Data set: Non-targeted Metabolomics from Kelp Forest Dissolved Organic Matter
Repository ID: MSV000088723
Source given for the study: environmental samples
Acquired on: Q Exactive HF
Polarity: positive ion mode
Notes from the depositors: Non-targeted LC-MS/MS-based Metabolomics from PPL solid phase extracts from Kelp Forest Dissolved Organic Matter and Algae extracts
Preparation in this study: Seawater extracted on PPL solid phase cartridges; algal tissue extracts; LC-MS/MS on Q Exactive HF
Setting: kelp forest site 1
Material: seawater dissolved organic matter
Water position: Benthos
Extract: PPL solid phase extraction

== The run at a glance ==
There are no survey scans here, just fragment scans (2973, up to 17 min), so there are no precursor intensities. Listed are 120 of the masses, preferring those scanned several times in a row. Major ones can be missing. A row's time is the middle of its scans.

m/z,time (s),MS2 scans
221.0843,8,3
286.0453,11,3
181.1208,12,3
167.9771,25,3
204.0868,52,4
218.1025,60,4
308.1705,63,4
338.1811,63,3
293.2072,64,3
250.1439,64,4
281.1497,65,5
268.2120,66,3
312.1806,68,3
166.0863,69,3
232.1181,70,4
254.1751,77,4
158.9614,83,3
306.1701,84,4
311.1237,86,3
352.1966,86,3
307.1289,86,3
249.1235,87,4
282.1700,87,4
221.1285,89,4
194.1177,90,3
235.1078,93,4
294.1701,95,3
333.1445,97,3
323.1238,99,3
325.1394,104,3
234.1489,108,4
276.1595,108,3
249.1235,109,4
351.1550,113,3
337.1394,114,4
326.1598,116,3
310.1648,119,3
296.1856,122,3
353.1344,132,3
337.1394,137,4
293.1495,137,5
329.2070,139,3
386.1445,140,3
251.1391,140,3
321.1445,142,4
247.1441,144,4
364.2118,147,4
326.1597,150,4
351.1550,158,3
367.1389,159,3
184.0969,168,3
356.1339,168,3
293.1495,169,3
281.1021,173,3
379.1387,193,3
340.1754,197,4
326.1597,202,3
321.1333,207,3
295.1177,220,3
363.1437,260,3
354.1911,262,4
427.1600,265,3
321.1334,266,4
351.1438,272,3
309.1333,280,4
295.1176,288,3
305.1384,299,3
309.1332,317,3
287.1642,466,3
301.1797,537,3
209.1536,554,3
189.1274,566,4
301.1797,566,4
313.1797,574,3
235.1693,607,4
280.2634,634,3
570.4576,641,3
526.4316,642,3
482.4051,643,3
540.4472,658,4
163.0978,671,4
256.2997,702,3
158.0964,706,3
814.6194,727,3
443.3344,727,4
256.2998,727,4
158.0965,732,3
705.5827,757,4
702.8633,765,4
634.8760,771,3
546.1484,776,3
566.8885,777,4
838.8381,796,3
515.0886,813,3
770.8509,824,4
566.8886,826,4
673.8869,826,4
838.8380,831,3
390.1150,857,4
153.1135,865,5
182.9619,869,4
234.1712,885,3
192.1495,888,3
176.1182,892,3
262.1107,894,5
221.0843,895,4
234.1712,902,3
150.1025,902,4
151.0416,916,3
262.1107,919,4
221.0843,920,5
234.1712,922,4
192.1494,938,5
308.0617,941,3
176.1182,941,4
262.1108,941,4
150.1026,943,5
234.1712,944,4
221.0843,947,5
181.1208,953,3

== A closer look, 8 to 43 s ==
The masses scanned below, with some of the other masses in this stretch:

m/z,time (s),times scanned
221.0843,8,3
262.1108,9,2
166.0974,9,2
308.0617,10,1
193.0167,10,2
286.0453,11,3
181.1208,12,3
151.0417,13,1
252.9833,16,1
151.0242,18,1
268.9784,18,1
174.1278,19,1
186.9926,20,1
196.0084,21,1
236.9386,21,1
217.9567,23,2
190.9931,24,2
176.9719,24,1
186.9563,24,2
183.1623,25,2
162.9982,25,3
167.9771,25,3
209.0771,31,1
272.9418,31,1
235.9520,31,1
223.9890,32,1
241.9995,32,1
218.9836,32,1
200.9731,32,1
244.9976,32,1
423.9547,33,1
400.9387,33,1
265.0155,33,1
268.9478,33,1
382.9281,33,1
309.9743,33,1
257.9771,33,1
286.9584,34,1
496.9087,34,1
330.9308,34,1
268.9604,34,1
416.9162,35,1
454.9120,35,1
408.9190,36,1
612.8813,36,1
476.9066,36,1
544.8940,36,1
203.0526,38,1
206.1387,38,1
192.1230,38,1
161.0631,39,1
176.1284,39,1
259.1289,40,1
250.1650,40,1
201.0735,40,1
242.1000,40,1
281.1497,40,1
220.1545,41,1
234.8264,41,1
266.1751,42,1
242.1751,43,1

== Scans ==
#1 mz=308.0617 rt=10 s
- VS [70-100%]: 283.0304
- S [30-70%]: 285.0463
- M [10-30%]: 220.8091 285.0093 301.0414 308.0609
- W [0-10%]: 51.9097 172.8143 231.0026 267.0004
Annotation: Reads as metal adduct ion. (p = 0.62)

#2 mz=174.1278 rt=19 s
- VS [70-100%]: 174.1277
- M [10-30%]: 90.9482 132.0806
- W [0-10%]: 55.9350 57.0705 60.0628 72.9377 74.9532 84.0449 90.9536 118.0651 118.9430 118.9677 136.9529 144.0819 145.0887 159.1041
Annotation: Likely formula C12H15N ([M+H]+, ion C12H16N+). (p = 0.93).
Annotated peaks: 57.0705: C4H9+; 118.0651: C8H8N+ (loss of C4H8); 132.0806: C9H10N+ (loss of C3H6); 144.0819: C10H10N+ (loss of C2H6); 145.0887: C10H11N+•; 159.1041: C11H13N+•; 174.1277: C12H16N+ (precursor)
Chance of each structure for C12H15N [M+H]+: 2,2,4-Trimethyl-1,2-dihydroquinoline, CC1=CC(C)(C)Nc2ccccc21 (18%); CC1Cc2cccc3c2N1C(C)C3 (4%); not listed (78%)

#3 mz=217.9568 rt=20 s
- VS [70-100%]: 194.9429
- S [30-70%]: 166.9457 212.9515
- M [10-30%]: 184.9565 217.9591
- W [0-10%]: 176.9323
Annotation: Reads as inorganic or metal-containing ion. (p = 0.80)

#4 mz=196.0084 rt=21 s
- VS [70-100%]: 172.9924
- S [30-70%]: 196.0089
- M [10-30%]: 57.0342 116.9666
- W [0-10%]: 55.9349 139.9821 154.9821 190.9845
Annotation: Reads as inorganic or metal-containing ion. (p = 0.80)

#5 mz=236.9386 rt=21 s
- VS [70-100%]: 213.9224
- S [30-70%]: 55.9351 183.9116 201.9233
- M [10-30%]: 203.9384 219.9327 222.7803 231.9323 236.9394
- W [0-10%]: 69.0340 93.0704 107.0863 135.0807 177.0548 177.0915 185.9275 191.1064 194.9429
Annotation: Reads as inorganic or metal-containing ion. (p = 0.80)

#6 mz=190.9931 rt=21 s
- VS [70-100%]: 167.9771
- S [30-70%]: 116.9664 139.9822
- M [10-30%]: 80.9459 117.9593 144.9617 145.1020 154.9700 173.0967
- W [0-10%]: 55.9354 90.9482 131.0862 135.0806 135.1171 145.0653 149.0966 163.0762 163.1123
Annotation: Reads as inorganic or metal-containing ion. (p = 0.80)

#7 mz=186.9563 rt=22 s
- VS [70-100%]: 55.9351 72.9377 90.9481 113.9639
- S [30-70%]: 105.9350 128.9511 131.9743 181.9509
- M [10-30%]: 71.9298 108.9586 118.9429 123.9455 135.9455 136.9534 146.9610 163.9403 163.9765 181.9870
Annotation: Reads as inorganic or metal-containing ion. (p = 0.80)

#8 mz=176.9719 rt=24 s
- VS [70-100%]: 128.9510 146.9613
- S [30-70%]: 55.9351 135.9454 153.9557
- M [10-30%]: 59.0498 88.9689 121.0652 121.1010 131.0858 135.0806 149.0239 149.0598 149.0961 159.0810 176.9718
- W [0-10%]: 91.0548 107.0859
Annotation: Reads as inorganic or metal-containing ion. (p = 0.80)

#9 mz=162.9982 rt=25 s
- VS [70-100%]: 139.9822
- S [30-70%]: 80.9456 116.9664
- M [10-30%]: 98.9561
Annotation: Reads as inorganic or metal-containing ion. (p = 0.80)

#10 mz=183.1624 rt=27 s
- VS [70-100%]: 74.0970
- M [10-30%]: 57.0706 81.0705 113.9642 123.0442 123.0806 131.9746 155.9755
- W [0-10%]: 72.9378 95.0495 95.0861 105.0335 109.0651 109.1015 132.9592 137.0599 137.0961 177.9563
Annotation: Low-mass fragments fit 109.1015 C8H13+, 74.0970 C4H12N+.

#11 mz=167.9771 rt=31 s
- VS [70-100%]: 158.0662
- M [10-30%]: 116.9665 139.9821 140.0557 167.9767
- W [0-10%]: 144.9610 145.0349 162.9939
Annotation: Reads as inorganic or metal-containing ion. This scan alone may not settle the call. (p = 0.78)

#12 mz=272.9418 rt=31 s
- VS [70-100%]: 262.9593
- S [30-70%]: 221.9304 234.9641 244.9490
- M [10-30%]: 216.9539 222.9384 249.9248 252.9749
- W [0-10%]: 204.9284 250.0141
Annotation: Reads as inorganic or metal-containing ion. (p = 0.80)

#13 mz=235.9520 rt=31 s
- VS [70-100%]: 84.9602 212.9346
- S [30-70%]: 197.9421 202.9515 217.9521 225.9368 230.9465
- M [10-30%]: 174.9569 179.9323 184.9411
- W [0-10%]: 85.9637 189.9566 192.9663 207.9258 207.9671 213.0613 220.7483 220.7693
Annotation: Reads as inorganic or metal-containing ion. (p = 0.80)

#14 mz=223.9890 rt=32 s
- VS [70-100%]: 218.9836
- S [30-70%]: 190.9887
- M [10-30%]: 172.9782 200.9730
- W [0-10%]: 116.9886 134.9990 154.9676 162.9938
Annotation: Reads as metal adduct ion. (p = 0.58)

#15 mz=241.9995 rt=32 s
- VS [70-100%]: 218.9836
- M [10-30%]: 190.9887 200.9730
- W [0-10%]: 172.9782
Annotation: Reads as inorganic or metal-containing ion. (p = 0.80)

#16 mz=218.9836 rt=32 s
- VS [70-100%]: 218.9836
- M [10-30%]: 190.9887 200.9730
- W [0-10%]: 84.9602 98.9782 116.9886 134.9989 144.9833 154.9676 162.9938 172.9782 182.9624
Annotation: Tentative composition C7H4N2NaO3S+. The call may need more than this one scan. (p = 0.69).
Annotated peaks: 134.9989: C4H4N2NaS+ (loss of C3O3); 162.9938: C5H4N2NaOS+ (loss of C2O2); 190.9887: C6H4N2NaO2S+ (loss of CO); 218.9836: C7H4N2NaO3S+ (precursor)

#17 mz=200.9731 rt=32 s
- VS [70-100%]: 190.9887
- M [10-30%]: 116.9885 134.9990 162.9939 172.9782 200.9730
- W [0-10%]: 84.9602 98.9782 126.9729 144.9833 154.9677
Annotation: Likely calcium adduct ion: CaC8H3NO3+. (p = 0.93)

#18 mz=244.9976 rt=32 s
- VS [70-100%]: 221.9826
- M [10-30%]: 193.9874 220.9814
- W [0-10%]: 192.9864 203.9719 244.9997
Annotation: Reads as inorganic or metal-containing ion. (p = 0.80)

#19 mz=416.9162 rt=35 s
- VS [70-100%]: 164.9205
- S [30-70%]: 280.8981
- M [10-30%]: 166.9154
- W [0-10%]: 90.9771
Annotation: Reads as inorganic or metal-containing ion. (p = 0.80)

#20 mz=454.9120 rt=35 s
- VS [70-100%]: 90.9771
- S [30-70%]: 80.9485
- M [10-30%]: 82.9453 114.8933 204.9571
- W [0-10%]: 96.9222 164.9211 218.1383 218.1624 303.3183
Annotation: Reads as inorganic or metal-containing ion. (p = 0.80)

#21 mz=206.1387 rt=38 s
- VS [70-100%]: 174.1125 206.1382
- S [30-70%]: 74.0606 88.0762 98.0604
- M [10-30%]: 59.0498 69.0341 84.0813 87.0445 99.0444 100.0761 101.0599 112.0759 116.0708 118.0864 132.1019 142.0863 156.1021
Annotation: Ion formula C9H20NO4+; adduct and structure open. (p = 1.00).
Annotated peaks: 59.0498: C3H7O+; 69.0341: C4H5O+; 74.0606: C3H8NO+; 84.0813: C5H10N+; 87.0445: C4H7O2+; 88.0762: C4H10NO+; 98.0604: C5H8NO+; 99.0444: C5H7O2+; 100.0761: C5H10NO+; 101.0599: C5H9O2+; 112.0759: C6H10NO+; 116.0708: C5H10NO2+ (loss of C4H10O2); 118.0864: C5H12NO2+ (loss of C4H8O2); 132.1019: C6H14NO2+ (loss of C3H6O2); 142.0863: C7H12NO2+; 156.1021: C8H14NO2+; 174.1125: C8H16NO3+ (loss of CH4O); 206.1382: C9H20NO4+ (precursor)

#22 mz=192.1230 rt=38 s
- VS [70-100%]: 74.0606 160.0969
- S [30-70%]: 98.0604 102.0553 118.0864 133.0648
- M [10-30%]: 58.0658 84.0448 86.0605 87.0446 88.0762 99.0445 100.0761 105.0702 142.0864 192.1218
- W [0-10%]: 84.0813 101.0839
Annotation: Ion formula C8H18NO4+; adduct and structure open. (p = 1.00).
Annotated peaks: 58.0658: C3H8N+; 74.0606: C3H8NO+; 84.0448: C4H6NO+; 84.0813: C5H10N+; 86.0605: C4H8NO+; 87.0446: C4H7O2+; 88.0762: C4H10NO+; 98.0604: C5H8NO+; 99.0445: C5H7O2+; 100.0761: C5H10NO+ (loss of C3H8O3); 102.0553: C4H8NO2+ (loss of C4H10O2); 118.0864: C5H12NO2+ (loss of C3H6O2); 142.0864: C7H12NO2+; 160.0969: C7H14NO3+ (loss of CH4O); 192.1218: C8H18NO4+ (precursor)

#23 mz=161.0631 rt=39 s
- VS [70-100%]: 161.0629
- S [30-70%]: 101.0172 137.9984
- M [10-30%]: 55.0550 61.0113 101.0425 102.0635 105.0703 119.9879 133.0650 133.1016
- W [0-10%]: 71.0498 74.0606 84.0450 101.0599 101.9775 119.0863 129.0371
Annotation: Tentative composition C7H13O2S+. This ion alone may not settle the call.

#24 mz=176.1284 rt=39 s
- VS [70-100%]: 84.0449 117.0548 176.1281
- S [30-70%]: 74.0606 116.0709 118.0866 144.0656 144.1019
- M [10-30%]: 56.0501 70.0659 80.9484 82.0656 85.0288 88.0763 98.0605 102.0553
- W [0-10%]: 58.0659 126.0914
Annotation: Likely formula C8H17NO3 ([M+H]+, ion C8H18NO3+). (p = 0.85).
Annotated peaks: 56.0501: C3H6N+; 58.0659: C3H8N+; 70.0659: C4H8N+; 74.0606: C3H8NO+; 82.0656: C5H8N+; 84.0449: C4H6NO+; 85.0288: C4H5O2+; 88.0763: C4H10NO+ (loss of C4H8O2); 98.0605: C5H8NO+; 102.0553: C4H8NO2+ (loss of C4H10O); 116.0709: C5H10NO2+ (loss of C3H8O); 117.0548: C5H9O3+ (loss of C3H9N); 118.0866: C5H12NO2+ (loss of C3H6O); 126.0914: C7H12NO+; 144.1019: C7H14NO2+ (loss of CH4O); 176.1281: C8H18NO3+ (precursor)

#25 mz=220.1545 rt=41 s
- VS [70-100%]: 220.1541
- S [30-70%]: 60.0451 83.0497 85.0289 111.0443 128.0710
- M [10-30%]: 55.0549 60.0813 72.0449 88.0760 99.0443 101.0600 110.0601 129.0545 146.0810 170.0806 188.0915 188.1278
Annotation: Tentative composition C10H22NO4+. (p = 0.84).
Annotated peaks: 55.0549: C4H7+; 60.0451: C2H6NO+; 60.0813: C3H10N+; 72.0449: C3H6NO+; 83.0497: C5H7O+; 85.0289: C4H5O2+; 88.0760: C4H10NO+; 99.0443: C5H7O2+; 101.0600: C5H9O2+; 110.0601: C6H8NO+; 111.0443: C6H7O2+; 146.0810: C6H12NO3+ (loss of C4H10O); 188.1278: C9H18NO3+ (loss of CH4O); 220.1541: C10H22NO4+ (precursor)

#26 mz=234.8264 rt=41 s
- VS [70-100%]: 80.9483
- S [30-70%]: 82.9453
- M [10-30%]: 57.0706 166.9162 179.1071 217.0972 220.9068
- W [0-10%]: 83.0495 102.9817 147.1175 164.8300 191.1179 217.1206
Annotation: Unassigned.

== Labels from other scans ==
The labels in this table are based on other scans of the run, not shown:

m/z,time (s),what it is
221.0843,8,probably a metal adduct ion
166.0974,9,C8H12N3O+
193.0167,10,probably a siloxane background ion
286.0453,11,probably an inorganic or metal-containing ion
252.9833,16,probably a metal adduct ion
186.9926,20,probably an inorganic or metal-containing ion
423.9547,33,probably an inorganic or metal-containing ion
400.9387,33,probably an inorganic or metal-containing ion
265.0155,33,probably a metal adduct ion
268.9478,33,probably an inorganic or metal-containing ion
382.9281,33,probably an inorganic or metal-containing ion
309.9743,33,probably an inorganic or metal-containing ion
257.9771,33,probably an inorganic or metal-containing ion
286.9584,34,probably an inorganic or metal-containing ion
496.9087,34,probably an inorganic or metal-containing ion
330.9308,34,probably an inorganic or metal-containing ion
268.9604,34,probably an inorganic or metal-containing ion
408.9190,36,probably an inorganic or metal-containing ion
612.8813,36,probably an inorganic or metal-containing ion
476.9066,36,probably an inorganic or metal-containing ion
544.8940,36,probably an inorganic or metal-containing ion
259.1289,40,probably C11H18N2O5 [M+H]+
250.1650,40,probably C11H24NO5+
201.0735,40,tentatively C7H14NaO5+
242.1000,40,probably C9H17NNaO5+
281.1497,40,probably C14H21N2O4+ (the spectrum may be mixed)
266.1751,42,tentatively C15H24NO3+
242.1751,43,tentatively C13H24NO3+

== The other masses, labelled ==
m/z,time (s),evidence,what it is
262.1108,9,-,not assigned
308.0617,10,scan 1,probably a metal adduct ion
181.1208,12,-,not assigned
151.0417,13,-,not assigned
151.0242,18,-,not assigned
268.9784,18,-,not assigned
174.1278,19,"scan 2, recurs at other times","probably C12H15N [M+H]+ (perhaps background, or a peak's tail)"
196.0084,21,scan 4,probably an inorganic or metal-containing ion
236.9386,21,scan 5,probably an inorganic or metal-containing ion
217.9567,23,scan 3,probably an inorganic or metal-containing ion
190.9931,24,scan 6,probably an inorganic or metal-containing ion
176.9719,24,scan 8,probably an inorganic or metal-containing ion
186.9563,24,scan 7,probably an inorganic or metal-containing ion
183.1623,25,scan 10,not assigned
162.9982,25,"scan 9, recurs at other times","probably an inorganic or metal-containing ion (perhaps background, or a peak's tail)"
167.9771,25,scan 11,probably an inorganic or metal-containing ion
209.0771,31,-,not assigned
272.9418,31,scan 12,probably an inorganic or metal-containing ion
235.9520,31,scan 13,probably an inorganic or metal-containing ion
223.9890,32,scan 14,probably a metal adduct ion
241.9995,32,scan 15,probably an inorganic or metal-containing ion
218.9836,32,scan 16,tentatively C7H4N2NaO3S+
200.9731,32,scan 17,probably a calcium adduct ion
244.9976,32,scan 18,probably an inorganic or metal-containing ion
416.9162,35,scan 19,probably an inorganic or metal-containing ion
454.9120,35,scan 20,probably an inorganic or metal-containing ion
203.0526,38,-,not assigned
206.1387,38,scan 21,C9H20NO4+
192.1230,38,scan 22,C8H18NO4+
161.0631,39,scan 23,tentatively C7H13O2S+
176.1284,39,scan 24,probably C8H17NO3 [M+H]+
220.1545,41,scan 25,tentatively C10H22NO4+
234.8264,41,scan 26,not assigned